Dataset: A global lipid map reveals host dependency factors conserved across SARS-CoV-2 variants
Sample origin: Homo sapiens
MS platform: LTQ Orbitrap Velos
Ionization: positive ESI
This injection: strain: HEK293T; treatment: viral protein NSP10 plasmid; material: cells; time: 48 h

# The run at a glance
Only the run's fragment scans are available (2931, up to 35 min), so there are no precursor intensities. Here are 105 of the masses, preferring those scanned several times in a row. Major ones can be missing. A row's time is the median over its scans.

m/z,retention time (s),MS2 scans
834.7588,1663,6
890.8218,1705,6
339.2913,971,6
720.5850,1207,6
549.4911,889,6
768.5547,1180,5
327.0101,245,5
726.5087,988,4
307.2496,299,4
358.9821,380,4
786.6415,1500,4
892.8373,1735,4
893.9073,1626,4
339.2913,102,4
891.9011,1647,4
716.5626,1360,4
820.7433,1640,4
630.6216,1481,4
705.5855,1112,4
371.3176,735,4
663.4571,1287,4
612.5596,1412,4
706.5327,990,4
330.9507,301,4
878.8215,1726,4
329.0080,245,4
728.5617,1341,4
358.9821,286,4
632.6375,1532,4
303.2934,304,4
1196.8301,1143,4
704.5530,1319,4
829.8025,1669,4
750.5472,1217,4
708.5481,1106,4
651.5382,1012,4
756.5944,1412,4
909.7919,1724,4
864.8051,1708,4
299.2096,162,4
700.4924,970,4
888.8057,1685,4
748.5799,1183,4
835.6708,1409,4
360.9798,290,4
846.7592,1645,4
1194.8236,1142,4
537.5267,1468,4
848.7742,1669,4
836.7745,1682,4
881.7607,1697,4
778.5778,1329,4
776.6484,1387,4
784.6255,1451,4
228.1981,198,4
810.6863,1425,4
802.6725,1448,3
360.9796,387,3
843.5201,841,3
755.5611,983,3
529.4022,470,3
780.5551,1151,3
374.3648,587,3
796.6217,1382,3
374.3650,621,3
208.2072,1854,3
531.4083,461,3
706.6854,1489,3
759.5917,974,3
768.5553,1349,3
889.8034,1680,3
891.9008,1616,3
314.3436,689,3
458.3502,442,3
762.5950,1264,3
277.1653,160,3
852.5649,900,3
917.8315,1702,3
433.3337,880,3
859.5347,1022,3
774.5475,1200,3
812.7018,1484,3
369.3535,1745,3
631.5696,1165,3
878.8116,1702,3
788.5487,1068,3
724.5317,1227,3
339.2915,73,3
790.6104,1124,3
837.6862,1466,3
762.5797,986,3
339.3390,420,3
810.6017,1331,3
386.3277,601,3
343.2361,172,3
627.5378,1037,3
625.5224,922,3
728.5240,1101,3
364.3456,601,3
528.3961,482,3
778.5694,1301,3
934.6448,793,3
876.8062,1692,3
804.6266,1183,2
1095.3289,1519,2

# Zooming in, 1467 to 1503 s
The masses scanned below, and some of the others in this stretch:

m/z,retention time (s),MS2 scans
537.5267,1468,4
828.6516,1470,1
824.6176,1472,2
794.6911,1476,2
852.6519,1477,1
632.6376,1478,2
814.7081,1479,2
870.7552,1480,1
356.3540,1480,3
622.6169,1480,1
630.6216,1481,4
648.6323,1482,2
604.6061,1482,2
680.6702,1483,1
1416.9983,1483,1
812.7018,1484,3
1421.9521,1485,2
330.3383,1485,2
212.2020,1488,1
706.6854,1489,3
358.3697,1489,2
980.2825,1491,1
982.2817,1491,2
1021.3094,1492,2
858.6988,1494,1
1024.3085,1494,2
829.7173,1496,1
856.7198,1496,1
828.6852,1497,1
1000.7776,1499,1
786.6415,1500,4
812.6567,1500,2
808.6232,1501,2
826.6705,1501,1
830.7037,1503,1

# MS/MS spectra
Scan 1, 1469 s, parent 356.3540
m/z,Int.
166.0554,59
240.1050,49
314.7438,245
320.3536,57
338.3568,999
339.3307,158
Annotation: Composition C22H46NO2+; not identified further. Much of the strong signal is not assigned to this ion.

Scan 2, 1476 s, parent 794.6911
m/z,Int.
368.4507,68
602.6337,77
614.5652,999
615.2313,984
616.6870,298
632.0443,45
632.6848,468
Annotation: C48H92NO7+; most likely C48H93NO8 as [M+H-H2O]+. No structure assigned. Estimated probability 0.92. Class: Sphingolipids. A better scan would help confirm this.
Annotated peaks:
- 614.5652 C41H74O3+•

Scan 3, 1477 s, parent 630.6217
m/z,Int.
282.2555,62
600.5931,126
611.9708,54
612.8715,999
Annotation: Composition C42H80NO2+; not identified further. A better scan would help confirm this. Much of the strong signal is not assigned to this ion.

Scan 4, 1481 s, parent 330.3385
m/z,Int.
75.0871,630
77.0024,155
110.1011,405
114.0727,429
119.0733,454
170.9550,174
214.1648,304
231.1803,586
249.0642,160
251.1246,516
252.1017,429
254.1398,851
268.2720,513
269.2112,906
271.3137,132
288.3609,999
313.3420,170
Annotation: Ion formula probably C20H44NO2+. Much of the strong signal is not assigned to this ion.

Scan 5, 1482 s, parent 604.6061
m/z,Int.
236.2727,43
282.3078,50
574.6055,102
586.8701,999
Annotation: Composition C40H78NO2+; not identified further. A better scan would help confirm this. Much of the strong signal is not assigned to this ion.

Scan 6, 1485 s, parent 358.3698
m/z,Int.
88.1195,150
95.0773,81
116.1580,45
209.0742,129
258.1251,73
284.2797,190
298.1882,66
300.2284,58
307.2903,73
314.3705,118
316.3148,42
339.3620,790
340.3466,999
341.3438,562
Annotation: Composition C22H48NO2+; not identified further.

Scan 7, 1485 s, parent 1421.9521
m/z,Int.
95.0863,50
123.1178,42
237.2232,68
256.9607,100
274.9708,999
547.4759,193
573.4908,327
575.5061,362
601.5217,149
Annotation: Ion formula probably C77H140NaO17P2+. This ion alone may not settle the call. Much of the strong signal is not assigned to this ion.

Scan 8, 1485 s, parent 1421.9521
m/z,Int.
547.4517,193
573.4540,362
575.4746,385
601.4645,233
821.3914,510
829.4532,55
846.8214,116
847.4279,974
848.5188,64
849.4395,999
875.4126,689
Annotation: Ion formula probably C77H140NaO17P2+. This ion alone may not settle the call. Much of the strong signal is not assigned to this ion.

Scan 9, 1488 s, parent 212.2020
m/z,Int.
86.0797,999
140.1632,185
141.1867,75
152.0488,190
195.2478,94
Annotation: Ion formula probably C13H26NO+. Much of the strong signal is not assigned to this ion.

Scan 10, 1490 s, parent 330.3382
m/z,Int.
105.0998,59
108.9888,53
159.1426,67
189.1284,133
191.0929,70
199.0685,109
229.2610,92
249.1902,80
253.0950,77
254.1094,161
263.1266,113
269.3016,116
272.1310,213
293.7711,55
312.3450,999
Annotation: Ion formula probably C20H44NO2+. Much of the strong signal is not assigned to this ion.

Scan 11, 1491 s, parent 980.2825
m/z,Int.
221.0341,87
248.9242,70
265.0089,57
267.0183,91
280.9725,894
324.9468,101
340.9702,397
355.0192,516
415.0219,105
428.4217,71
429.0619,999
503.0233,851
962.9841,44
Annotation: Reads as siloxane background ion. A better scan would help confirm this. Estimated probability 0.93.

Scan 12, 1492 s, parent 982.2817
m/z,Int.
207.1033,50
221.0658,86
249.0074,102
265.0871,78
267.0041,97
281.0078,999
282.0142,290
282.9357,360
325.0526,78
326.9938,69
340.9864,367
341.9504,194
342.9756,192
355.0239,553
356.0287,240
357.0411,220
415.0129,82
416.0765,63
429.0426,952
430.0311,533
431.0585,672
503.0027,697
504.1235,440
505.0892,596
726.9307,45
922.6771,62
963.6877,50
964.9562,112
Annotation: Reads as siloxane background ion. A better scan would help confirm this. Estimated probability 0.93.

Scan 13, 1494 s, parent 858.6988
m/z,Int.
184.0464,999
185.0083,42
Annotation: Ion formula probably C49H97NO8P+. A better scan would help confirm this.

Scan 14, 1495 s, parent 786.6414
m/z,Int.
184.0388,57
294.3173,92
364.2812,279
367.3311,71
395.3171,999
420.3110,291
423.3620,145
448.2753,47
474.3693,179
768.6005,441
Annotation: Ion formula probably C45H89NO7P+.

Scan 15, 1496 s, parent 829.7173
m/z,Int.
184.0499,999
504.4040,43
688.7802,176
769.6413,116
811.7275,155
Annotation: Probably PE-Cer 46:1;O2, C48H97N2O6P, as [M+H]+. A better scan would help confirm this. Estimated probability 0.74.

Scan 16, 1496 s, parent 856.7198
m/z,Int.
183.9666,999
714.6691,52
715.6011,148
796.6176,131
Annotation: Ion formula probably C50H99NO7P+. A better scan would help confirm this. Much of the strong signal is not assigned to this ion.

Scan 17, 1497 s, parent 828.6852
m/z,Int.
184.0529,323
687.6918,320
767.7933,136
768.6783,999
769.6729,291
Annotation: Ion formula probably C48H95NO7P+. A better scan would help confirm this.

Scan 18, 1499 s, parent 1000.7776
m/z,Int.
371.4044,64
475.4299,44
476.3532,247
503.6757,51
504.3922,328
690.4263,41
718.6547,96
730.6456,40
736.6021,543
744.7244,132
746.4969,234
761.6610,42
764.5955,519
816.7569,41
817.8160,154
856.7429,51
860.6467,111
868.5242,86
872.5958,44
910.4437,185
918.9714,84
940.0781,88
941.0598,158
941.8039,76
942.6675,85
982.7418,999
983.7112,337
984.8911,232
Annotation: Ion formula probably C60H107NO8P+. A better scan would help confirm this.

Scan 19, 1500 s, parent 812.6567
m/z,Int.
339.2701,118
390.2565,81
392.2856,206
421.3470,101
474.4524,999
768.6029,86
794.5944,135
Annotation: Ion formula probably C47H91NO7P+. A better scan would help confirm this.

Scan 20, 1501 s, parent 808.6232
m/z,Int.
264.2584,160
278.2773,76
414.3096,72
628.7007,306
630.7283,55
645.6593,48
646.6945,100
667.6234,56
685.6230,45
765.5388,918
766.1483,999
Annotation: Ion formula probably C47H87NO7P+. A better scan would help confirm this. Much of the strong signal is not assigned to this ion.

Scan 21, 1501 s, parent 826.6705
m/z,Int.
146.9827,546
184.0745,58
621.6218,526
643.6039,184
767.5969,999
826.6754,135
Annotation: C46H94NNaO7P+; most likely C46H94NO7P as [M+Na]+. No structure assigned. Estimated probability 0.78. Class: Glycerophospholipids.
Annotated peaks:
- 826.6754 C46H94NNaO7P+ precursor
- 767.5969 C43H85NaO7P+ (loss of C3H9N)
- 621.6218 C41H81O3+
- 146.9827 C2H5NaO4P+

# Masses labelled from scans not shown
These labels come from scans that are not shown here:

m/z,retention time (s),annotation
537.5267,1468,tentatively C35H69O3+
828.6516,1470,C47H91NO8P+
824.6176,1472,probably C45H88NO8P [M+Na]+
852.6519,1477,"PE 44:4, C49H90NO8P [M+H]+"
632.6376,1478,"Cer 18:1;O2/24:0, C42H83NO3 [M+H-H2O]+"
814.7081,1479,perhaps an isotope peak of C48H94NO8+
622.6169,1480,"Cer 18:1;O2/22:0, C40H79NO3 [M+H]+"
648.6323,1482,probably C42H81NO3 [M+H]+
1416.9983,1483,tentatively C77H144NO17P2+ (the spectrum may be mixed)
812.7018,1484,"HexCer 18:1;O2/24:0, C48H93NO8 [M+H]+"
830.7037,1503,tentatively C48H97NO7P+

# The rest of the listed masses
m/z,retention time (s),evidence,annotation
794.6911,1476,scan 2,probably C48H93NO8 [M+H-H2O]+
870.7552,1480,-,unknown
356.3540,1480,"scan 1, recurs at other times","probably C22H46NO2+ (the spectrum may be mixed) (perhaps background, or a peak's tail)"
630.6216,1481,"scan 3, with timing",probably [M+H-H2O]+ of the molecule that gives 648.6323 (C42H81NO3)
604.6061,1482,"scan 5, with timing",probably [M+H-H2O]+ of the molecule that gives 622.6169 (Cer 18:1;O2/22:0)
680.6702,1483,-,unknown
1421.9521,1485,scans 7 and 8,tentatively C77H140NaO17P2+ (the spectrum may be mixed)
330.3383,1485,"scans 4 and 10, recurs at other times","tentatively C20H44NO2+ (the spectrum may be mixed) (perhaps background, or a peak's tail)"
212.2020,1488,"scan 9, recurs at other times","tentatively C13H26NO+ (the spectrum may be mixed) (perhaps background, or a peak's tail)"
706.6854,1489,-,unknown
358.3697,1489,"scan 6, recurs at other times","probably C22H48NO2+ (perhaps background, or a peak's tail)"
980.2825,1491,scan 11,probably a siloxane background ion
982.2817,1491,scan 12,probably a siloxane background ion
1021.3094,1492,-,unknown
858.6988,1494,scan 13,tentatively C49H97NO8P+
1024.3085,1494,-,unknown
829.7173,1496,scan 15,"likely PE-Cer 46:1;O2, C48H97N2O6P [M+H]+"
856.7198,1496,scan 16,tentatively C50H99NO7P+ (the spectrum may be mixed)
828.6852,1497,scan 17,tentatively C48H95NO7P+
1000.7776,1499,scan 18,tentatively C60H107NO8P+
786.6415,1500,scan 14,tentatively C45H89NO7P+
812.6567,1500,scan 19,tentatively C47H91NO7P+
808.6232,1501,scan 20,tentatively C47H87NO7P+ (the spectrum may be mixed)
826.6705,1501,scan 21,probably C46H94NO7P [M+Na]+

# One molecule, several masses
- At 1480 s, 2 masses probably come from one molecule, Cer 18:1;O2/22:0 (C40H79NO3): 622.6169 [M+H]+ and 604.6061 [M+H-H2O]+.
- At 1482 s, 2 masses probably come from one molecule, C42H81NO3: 648.6323 [M+H]+ and 630.6216 [M+H-H2O]+.